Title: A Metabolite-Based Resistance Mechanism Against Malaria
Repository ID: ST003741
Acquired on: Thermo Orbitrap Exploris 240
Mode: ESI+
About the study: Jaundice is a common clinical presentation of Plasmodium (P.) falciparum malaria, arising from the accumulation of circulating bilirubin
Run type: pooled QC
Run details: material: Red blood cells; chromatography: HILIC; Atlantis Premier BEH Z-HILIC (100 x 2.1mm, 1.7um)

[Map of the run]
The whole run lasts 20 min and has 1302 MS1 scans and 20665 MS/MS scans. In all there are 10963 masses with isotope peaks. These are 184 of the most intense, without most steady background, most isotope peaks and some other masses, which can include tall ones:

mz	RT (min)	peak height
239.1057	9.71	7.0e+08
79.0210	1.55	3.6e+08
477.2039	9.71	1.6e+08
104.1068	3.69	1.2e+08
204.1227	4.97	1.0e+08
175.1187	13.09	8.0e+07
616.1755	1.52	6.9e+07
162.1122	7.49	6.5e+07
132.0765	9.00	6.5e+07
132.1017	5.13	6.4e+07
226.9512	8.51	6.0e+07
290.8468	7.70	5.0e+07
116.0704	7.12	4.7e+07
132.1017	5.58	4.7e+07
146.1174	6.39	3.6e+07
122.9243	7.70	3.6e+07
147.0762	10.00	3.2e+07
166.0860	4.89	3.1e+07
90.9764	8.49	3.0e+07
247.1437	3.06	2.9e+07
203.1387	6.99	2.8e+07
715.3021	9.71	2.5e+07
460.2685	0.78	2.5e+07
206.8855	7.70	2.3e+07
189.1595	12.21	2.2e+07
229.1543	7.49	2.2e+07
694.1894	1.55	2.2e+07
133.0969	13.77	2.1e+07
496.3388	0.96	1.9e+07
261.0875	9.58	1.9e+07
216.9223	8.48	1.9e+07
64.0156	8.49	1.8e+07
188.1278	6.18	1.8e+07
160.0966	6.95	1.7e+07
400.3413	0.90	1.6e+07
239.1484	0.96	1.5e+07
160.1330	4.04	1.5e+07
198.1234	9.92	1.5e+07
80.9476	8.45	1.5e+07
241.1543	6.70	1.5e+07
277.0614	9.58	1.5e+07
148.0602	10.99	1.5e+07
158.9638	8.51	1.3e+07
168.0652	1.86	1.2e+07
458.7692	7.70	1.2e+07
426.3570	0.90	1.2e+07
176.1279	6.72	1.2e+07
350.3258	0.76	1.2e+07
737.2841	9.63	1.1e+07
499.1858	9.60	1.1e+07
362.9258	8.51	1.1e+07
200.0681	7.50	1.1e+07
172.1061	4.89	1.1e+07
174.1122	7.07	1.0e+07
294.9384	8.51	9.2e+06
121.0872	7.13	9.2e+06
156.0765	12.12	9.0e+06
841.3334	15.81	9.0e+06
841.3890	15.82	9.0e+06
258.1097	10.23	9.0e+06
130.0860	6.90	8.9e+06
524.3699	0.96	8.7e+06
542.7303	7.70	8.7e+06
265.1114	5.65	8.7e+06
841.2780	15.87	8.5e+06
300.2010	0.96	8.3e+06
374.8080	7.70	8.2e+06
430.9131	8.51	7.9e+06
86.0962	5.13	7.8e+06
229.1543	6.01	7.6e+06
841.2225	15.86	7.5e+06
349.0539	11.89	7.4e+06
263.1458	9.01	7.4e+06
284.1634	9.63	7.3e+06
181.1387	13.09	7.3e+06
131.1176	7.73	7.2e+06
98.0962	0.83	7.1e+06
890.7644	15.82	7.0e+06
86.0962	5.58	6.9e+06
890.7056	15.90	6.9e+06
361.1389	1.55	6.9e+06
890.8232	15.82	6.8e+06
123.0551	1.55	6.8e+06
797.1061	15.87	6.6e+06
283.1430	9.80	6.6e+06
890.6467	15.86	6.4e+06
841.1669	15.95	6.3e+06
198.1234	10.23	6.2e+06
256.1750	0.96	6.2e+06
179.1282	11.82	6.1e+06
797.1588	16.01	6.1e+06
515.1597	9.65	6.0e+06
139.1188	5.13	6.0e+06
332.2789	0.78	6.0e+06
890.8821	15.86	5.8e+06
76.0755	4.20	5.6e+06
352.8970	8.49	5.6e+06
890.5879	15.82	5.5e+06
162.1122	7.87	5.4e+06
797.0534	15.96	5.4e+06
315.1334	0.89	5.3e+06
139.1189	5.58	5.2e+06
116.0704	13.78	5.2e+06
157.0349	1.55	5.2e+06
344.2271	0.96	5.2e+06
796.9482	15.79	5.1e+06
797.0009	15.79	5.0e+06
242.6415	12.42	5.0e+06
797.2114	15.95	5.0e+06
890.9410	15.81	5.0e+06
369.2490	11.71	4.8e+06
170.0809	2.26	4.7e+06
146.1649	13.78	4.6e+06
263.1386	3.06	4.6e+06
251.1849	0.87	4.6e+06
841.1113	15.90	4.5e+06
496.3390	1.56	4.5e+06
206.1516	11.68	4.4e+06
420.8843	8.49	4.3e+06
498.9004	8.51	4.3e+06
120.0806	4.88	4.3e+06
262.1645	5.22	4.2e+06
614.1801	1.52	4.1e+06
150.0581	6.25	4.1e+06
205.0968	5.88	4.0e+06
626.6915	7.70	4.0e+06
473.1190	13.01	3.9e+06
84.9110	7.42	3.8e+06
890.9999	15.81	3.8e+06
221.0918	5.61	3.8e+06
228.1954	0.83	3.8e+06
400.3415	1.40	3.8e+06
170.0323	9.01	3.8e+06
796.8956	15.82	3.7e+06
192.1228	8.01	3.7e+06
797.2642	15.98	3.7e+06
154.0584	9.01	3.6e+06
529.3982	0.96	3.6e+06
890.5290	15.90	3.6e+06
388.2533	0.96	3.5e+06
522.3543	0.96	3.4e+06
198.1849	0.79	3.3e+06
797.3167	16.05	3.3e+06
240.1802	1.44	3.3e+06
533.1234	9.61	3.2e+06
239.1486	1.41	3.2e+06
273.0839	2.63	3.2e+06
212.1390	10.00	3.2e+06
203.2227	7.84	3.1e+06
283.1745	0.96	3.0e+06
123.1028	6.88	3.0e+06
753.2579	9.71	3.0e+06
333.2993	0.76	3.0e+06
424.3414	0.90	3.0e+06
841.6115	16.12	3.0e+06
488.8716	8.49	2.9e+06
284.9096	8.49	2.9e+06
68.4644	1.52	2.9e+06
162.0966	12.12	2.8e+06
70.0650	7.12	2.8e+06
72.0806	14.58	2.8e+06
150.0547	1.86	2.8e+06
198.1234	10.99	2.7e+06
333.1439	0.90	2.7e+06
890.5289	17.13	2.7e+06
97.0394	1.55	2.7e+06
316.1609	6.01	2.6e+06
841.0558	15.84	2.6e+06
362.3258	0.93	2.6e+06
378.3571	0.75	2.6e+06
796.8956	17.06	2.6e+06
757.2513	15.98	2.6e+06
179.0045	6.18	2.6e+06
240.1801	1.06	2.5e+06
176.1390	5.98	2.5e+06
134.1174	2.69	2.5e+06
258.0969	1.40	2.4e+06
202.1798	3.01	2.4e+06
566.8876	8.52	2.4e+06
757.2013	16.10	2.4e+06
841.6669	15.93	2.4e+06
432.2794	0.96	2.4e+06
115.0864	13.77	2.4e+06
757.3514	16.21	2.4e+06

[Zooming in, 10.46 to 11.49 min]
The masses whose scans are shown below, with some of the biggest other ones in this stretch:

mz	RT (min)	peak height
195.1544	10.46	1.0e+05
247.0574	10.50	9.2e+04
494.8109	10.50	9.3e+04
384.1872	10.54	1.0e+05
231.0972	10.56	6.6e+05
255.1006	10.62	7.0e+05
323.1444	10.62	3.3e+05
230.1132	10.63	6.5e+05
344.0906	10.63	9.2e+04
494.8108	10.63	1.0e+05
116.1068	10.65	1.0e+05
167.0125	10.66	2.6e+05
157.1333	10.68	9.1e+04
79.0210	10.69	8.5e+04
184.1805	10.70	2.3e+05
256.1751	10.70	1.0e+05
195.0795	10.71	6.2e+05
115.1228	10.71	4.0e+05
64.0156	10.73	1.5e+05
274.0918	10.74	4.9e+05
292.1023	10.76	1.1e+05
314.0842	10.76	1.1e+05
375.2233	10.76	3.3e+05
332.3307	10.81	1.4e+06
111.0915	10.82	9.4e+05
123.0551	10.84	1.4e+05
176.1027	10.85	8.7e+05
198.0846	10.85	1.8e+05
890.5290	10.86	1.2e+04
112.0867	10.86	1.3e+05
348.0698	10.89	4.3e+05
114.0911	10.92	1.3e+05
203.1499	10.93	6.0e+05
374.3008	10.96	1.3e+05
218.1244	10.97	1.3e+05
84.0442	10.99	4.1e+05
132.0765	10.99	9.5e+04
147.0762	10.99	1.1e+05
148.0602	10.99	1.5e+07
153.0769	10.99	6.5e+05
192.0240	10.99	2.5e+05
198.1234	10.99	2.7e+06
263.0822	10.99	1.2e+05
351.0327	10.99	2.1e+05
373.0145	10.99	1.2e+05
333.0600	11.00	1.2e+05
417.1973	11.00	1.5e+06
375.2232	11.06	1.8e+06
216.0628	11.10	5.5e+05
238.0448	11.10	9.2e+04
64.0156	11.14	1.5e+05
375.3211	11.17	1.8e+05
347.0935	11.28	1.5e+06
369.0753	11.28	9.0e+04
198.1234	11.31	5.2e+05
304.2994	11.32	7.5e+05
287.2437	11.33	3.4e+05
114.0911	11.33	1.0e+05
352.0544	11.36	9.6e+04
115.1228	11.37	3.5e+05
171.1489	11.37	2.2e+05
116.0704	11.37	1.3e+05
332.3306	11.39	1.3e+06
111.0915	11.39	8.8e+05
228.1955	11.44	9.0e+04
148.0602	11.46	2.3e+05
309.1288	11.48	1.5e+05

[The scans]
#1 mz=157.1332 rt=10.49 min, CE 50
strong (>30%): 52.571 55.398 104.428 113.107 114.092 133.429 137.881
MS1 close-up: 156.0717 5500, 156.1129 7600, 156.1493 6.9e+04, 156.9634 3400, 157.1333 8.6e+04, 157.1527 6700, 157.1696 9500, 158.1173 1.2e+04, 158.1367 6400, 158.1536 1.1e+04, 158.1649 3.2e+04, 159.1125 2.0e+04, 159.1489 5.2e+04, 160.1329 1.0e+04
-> Ion C8H17N2O+, likely [M+H]+ of C8H16N2O; structure open. Some main peaks are unassigned, so the spectrum may be mixed.

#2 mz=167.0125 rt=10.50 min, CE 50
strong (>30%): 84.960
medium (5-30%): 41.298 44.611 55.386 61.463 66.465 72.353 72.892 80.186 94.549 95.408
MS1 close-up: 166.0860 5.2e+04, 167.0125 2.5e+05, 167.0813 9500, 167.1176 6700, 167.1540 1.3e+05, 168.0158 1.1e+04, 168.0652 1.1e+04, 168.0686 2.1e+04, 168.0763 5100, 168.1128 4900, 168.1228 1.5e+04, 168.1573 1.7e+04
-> Probably not a sample metabolite as such: calcium adduct ion, CaC5H7N2O2+. A better scan would help confirm this.

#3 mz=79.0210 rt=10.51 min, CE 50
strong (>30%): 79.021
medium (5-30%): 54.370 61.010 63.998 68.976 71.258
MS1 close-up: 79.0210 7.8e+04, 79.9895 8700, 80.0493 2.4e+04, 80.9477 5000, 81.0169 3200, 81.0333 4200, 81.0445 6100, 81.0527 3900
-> Ion C2H7OS+, likely [M+H]+ of C2H6OS; structure open.
Peak formulas, by exact mass:
  79.021 = precursor
  61.010 = C2H5S+ (H2O lost)
Structure candidates for C2H6OS [M+H]+, most likely first:
  42% Dimethyl sulfoxide, C[S+](C)[O-]
  11% 1-sulfanylethanol, CC(O)S
  11% 2-Mercaptoethanol, OCCS
  36% something else

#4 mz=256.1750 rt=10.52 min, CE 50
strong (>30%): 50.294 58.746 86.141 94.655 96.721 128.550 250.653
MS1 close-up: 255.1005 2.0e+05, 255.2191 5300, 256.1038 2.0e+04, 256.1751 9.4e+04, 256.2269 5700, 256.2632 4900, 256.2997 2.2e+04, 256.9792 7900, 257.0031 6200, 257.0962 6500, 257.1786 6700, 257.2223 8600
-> Best ion formula, uncertain: C10H26NO6+. Another ion of the same compound would help confirm this. Some main peaks are unassigned, so the spectrum may be mixed.

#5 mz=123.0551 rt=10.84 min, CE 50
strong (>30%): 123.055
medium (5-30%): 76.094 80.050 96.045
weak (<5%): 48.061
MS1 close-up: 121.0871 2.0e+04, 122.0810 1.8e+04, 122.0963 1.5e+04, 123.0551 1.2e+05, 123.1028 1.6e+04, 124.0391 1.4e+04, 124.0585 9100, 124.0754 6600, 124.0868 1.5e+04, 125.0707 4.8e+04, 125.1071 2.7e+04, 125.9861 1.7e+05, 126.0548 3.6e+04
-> Ion C6H7N2O+, likely [M+H]+ of C6H6N2O; structure open.
Peak formulas, by exact mass:
  123.055 = precursor
  96.045 = C5H6NO+ (HCN lost)
  80.050 = C5H6N+ (HNCO lost)

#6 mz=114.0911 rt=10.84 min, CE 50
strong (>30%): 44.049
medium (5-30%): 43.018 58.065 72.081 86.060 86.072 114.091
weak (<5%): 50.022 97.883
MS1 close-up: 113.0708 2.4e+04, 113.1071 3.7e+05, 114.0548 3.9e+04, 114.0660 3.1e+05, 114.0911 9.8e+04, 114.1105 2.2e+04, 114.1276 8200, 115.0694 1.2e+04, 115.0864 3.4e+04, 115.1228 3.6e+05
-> Composition C6H12NO+; not identified further.
Peak formulas, by exact mass:
  114.091 = precursor
  86.060 = C4H8NO+ (C2H4 lost)
  72.081 = C4H10N+ (C2H2O lost)
  58.065 = C3H8N+ (C3H4O lost)
  44.049 = C2H6N+ (C4H6O lost)
  43.018 = C2H3O+ (C4H9N lost)

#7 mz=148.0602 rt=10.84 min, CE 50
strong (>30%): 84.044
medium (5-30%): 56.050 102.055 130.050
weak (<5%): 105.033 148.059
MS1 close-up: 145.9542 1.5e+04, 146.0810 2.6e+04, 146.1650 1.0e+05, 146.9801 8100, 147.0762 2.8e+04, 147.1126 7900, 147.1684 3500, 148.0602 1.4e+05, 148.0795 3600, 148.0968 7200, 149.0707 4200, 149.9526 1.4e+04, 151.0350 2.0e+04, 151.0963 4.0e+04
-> glutamic acid, NC(CCC(=O)O)C(=O)O; C5H9NO4, [M+H]+. No standard was run.
Peak formulas, by exact mass:
  148.059 = precursor
  130.050 = C5H8NO3+ (H2O lost)
  102.055 = C4H8NO2+ (CH2O2 lost)
  84.044 = C4H6NO+ (CH2O2 + H2O lost)
  56.050 = C3H6N+ (C2H4O4 lost)
Structure candidates for C5H9NO4 [M+H]+, most likely first:
  93% glutamic acid, NC(CCC(=O)O)C(=O)O
  7% something else

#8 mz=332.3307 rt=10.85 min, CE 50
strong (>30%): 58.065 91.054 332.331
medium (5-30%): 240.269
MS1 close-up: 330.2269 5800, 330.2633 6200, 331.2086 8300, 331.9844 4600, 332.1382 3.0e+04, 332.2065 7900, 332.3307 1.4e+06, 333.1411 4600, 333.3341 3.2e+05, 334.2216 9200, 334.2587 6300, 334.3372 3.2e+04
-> Composition C23H42N+; not identified further.
Peak formulas, by exact mass:
  332.331 = precursor
  240.269 = C16H34N+ (C7H8 lost)
  91.054 = C7H7+
  58.065 = C3H8N+

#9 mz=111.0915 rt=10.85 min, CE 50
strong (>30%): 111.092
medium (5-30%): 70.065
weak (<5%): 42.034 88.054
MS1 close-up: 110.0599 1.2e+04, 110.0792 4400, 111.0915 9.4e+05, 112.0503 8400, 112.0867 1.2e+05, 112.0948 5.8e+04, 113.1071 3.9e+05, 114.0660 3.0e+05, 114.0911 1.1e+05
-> Composition C6H11N2+; not identified further.
Peak formulas, by exact mass:
  111.092 = precursor
  70.065 = C4H8N+ (C2H3N lost)
  42.034 = C2H4N+ (C4H7N lost)

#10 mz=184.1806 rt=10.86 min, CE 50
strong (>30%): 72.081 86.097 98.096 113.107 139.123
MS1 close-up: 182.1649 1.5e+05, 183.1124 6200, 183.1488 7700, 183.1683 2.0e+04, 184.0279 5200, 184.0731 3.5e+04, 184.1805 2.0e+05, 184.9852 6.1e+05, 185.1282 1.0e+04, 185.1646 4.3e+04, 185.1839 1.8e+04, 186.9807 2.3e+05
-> Ion C10H22N3+, likely [M+H]+ of C10H21N3; structure open.
Peak formulas, by exact mass:
  139.123 = C8H15N2+ (C2H7N lost)
  113.107 = C6H13N2+ (C4H9N lost)
  98.096 = C6H12N+ (C4H10N2 lost)
  86.097 = C5H12N+ (C5H10N2 lost)
  72.081 = C4H10N+

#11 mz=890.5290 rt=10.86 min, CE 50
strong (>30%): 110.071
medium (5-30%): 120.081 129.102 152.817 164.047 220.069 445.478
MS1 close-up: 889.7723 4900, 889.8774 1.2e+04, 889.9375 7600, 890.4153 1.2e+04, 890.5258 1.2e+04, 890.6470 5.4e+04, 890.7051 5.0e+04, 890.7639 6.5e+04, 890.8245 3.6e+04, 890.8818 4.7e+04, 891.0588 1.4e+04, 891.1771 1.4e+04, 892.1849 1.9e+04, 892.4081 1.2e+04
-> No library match. No formula scored well. Low-mass fragments fit 129.102 C6H13N2O+, 110.071 C5H8N3+. Often a marker: 110.071 (histidine immonium); isomers are possible. The spectrum may be mixed.

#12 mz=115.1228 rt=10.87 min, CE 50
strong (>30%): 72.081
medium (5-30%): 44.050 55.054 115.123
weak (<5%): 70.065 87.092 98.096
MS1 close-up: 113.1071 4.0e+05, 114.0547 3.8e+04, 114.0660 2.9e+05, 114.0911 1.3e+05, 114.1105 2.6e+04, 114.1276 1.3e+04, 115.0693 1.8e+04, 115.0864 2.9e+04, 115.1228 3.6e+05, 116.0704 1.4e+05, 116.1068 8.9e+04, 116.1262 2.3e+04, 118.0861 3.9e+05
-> Ion C6H15N2+, likely [M+H]+ of C6H14N2; structure open.
Peak formulas, by exact mass:
  115.123 = precursor
  72.081 = C4H10N+ (C2H5N lost)
  70.065 = C4H8N+ (C2H7N lost)
  55.054 = C4H7+ (C2H8N2 lost)
  44.050 = C2H6N+ (C4H9N lost)
Structure candidates for C6H14N2 [M+H]+, most likely first:
  5% 2,4,5-trimethylimidazolidine, CC1NC(C)C(C)N1
  4% 2-methyl-1,3-diazepane, CC1NCCCCN1
  4% N'-ethenylbutane-1,4-diamine, C=CNCCCCN
  3% 2-(aziridin-1-yl)-2-methylpropan-1-amine, CC(C)(CN)N1CC1
  84% something else

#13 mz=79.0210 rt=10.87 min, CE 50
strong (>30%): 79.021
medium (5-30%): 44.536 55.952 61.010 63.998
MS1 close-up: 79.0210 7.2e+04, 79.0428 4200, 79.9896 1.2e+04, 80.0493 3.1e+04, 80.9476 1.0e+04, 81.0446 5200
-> [M+H]+ of C2H6OS; a weak lead is Dimethyl sulfoxide, C[S+](C)[O-] or something close to it.
Peak formulas, by exact mass:
  79.021 = precursor
  61.010 = C2H5S+ (H2O lost)
Structure candidates for C2H6OS [M+H]+, most likely first:
  34% Dimethyl sulfoxide, C[S+](C)[O-]
  17% 2-Mercaptoethanol, OCCS
  49% something else

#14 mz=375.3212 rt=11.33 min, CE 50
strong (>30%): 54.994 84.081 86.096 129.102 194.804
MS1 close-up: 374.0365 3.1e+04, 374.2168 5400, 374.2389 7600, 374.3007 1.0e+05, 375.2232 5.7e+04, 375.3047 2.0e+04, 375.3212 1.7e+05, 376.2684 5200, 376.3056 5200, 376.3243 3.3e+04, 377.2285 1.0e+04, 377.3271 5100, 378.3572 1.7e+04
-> Composition C20H43N2O4+; not identified further.
Peak formulas, by exact mass:
  129.102 = C6H13N2O+
  86.096 = C5H12N+
  84.081 = C5H10N+

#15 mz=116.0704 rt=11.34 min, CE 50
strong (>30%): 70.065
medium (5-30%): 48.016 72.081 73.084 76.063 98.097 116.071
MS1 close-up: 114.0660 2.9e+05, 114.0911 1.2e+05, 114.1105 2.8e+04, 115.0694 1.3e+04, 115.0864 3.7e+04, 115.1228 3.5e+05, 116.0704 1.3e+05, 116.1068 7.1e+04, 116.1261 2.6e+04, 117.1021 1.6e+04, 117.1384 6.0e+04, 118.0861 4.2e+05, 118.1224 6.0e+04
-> Proline, O=C(O)C1CCCN1; C5H9NO2, [M+H]+. No standard was run.
Peak formulas, by exact mass:
  116.071 = precursor
  72.081 = C4H10N+ (CO2 lost)
  70.065 = C4H8N+ pyrrolinium (proline/pyrrolidine immonium)
Structure candidates for C5H9NO2 [M+H]+, most likely first:
  94% Proline, O=C(O)C1CCCN1
  6% something else

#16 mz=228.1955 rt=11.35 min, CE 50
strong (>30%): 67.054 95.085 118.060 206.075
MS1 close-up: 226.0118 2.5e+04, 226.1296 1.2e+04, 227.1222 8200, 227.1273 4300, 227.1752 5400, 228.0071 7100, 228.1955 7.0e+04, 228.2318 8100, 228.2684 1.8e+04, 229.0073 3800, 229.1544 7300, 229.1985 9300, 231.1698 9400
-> Composition C13H26NO2+; not identified further.
Peak formulas, by exact mass:
  95.085 = C7H11+
  67.054 = C5H7+

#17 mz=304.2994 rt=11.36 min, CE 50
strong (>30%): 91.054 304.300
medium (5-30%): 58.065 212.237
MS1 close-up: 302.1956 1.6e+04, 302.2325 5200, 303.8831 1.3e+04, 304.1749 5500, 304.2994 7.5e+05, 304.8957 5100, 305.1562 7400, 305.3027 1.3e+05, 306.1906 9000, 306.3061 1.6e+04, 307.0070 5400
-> [M]+ of C21H38N: Benzododecinium, CCCCCCCCCCCC[N+](C)(C)Cc1ccccc1, or an isomer much like it.
Peak formulas, by exact mass:
  304.300 = precursor
  212.237 = C14H30N+ (C7H8 lost)
  91.054 = C7H7+
  58.065 = C3H8N+

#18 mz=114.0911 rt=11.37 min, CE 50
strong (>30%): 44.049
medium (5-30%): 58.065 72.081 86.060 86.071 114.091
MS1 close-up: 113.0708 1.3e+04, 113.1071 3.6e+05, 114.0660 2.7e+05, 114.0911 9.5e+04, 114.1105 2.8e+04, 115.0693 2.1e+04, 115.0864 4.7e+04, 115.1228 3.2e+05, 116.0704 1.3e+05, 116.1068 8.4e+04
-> Composition C6H12NO+; not identified further.
Peak formulas, by exact mass:
  114.091 = precursor
  86.060 = C4H8NO+ (C2H4 lost)
  72.081 = C4H10N+ (C2H2O lost)
  58.065 = C3H8N+ (C3H4O lost)
  44.049 = C2H6N+ (C4H6O lost)

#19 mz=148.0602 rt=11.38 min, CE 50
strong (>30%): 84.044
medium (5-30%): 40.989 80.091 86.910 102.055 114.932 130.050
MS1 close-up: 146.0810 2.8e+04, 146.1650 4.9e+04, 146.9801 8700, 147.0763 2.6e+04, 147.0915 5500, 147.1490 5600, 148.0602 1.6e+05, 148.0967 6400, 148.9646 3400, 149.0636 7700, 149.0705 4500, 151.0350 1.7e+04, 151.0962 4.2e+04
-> glutamic acid, NC(CCC(=O)O)C(=O)O; C5H9NO4, [M+H]+. No standard was run.
Peak formulas, by exact mass:
  130.050 = C5H8NO3+ (H2O lost)
  102.055 = C4H8NO2+ (CH2O2 lost)
  84.044 = C4H6NO+ (CH2O2 + H2O lost)
Structure candidates for C5H9NO4 [M+H]+, most likely first:
  91% glutamic acid, NC(CCC(=O)O)C(=O)O
  9% something else

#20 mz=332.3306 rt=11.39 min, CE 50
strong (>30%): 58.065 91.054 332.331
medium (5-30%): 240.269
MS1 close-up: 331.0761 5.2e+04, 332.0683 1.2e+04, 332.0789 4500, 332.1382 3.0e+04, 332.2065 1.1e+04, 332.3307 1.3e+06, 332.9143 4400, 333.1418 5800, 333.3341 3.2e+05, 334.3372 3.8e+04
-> Composition C23H42N+; not identified further.
Peak formulas, by exact mass:
  332.331 = precursor
  240.269 = C16H34N+ (C7H8 lost)
  91.054 = C7H7+
  58.065 = C3H8N+

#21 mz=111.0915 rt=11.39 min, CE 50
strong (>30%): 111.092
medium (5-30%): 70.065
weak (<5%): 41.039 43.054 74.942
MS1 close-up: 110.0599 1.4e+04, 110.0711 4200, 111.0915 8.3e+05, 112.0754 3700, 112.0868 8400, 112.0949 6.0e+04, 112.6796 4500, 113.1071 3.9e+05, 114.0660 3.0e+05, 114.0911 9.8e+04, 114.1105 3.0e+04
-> Composition C6H11N2+; not identified further.
Peak formulas, by exact mass:
  111.092 = precursor
  70.065 = C4H8N+ (C2H3N lost)
  43.054 = C3H7+ (C3H4N2 lost)
  41.039 = C3H5+ (C3H6N2 lost)

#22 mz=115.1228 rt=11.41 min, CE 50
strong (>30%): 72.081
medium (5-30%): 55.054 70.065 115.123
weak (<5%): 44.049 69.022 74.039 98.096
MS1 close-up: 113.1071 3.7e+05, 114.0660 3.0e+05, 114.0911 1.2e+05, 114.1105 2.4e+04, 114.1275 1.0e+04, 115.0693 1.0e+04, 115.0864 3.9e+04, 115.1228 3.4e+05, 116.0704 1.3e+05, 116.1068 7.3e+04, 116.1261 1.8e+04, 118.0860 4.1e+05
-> Ion C6H15N2+, likely [M+H]+ of C6H14N2; structure open.
Peak formulas, by exact mass:
  115.123 = precursor
  98.096 = C6H12N+ (NH3 lost)
  72.081 = C4H10N+ (C2H5N lost)
  70.065 = C4H8N+ (C2H7N lost)
  55.054 = C4H7+ (C2H8N2 lost)
  44.049 = C2H6N+ (C4H9N lost)
Structure candidates for C6H14N2 [M+H]+, most likely first:
  5% 2,4,5-trimethylimidazolidine, CC1NC(C)C(C)N1
  4% 2-methyl-1,3-diazepane, CC1NCCCCN1
  4% N'-ethenylbutane-1,4-diamine, C=CNCCCCN
  3% 2-(aziridin-1-yl)-2-methylpropan-1-amine, CC(C)(CN)N1CC1
  84% something else

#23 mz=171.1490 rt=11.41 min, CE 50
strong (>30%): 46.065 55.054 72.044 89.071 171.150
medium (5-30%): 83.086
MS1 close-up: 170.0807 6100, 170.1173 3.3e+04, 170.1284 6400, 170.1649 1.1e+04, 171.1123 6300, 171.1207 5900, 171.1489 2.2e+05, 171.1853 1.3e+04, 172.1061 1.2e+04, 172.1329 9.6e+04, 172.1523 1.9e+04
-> Composition C9H19N2O+; not identified further.
Peak formulas, by exact mass:
  171.150 = precursor
  89.071 = C3H9N2O+ (C6H10 lost)
  83.086 = C6H11+ (C3H8N2O lost)
  72.044 = C3H6NO+ (C6H13N lost)
  55.054 = C4H7+
  46.065 = C2H8N+

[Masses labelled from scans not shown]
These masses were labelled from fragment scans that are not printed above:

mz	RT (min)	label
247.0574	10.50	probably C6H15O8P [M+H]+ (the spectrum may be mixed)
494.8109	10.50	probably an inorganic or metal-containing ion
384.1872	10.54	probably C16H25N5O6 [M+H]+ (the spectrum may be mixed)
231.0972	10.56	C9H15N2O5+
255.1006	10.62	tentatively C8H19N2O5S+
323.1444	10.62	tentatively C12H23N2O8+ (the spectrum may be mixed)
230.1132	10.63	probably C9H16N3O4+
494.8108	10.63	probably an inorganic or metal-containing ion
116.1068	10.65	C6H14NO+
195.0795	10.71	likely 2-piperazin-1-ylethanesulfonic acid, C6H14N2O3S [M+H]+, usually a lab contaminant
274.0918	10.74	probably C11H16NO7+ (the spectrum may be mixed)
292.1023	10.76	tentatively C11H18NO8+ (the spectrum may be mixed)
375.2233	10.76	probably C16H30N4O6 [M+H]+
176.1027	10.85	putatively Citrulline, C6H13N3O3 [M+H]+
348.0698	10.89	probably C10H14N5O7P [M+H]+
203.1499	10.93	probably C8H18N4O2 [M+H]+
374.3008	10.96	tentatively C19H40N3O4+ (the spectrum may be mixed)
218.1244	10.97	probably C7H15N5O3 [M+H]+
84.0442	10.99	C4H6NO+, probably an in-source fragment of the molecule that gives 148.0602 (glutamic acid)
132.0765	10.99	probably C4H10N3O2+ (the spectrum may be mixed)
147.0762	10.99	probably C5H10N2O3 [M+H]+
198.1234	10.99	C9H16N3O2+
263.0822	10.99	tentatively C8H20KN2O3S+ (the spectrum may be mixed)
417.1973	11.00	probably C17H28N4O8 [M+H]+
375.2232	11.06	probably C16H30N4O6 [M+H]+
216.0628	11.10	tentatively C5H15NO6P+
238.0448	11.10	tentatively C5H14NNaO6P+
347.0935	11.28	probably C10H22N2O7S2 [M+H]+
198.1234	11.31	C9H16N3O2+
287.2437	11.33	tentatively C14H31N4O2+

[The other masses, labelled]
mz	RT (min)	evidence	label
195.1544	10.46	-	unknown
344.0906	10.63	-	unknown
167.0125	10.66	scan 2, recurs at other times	probably a calcium adduct ion (perhaps background, or a peak's tail)
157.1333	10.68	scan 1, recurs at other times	probably C8H16N2O [M+H]+ (the spectrum may be mixed) (perhaps background, or a peak's tail)
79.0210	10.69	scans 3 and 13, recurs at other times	tentatively Dimethyl sulfoxide or an isomer, C2H6OS [M+H]+, usually a lab contaminant (perhaps background, or a peak's tail)
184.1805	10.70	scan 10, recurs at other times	probably C10H21N3 [M+H]+ (perhaps background, or a peak's tail)
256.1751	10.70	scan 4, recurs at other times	tentatively C10H26NO6+ (the spectrum may be mixed) (perhaps background, or a peak's tail)
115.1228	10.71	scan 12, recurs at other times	probably C6H14N2 [M+H]+ (perhaps background, or a peak's tail)
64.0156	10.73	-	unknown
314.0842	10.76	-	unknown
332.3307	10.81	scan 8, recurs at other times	C23H42N+ (perhaps background, or a peak's tail)
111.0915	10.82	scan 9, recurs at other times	C6H11N2+ (perhaps background, or a peak's tail)
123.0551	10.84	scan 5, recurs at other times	probably C6H6N2O [M+H]+ (perhaps background, or a peak's tail)
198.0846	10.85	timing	probably [M+Na]+ of the molecule that gives 176.1027 (putatively Citrulline)
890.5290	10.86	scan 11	unknown
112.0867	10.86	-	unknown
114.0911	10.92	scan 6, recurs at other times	C6H12NO+ (perhaps background, or a peak's tail)
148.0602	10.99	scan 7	glutamic acid, C5H9NO4 [M+H]+
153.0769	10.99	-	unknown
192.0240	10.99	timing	probably [M+2Na-H]+ of the molecule that gives 148.0602 (glutamic acid)
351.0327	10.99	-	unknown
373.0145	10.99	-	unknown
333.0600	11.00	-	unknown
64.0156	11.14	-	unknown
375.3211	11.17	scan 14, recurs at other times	C20H43N2O4+ (perhaps background, or a peak's tail)
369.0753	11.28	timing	probably [M+Na]+ of the molecule that gives 347.0935 (C10H22N2O7S2)
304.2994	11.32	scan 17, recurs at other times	Benzododecinium or an isomer, C21H38N [M]+, usually a lab contaminant (perhaps background, or a peak's tail)
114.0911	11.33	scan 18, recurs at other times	C6H12NO+ (perhaps background, or a peak's tail)
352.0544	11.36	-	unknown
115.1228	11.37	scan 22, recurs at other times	probably C6H14N2 [M+H]+ (perhaps background, or a peak's tail)
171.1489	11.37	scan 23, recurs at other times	C9H19N2O+ (perhaps background, or a peak's tail)
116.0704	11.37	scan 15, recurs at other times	Proline, C5H9NO2 [M+H]+ (perhaps background, or a peak's tail)
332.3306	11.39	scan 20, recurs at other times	C23H42N+ (perhaps background, or a peak's tail)
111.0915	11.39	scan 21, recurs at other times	C6H11N2+ (perhaps background, or a peak's tail)
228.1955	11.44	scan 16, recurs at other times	C13H26NO2+ (perhaps background, or a peak's tail)
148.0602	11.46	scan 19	glutamic acid, C5H9NO4 [M+H]+
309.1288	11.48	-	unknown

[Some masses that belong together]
- At 10.85 min, 2 masses probably come from one molecule, putatively Citrulline (C6H13N3O3): 176.1027 [M+H]+ and 198.0846 [M+Na]+.
- At 10.99 min, 3 masses probably come from one molecule, glutamic acid (C5H9NO4): 148.0602 [M+H]+, 192.0240 [M+2Na-H]+ and 84.0442 fragment.
- At 11.28 min, 2 masses probably come from one molecule, C10H22N2O7S2: 347.0935 [M+H]+ and 369.0753 [M+Na]+.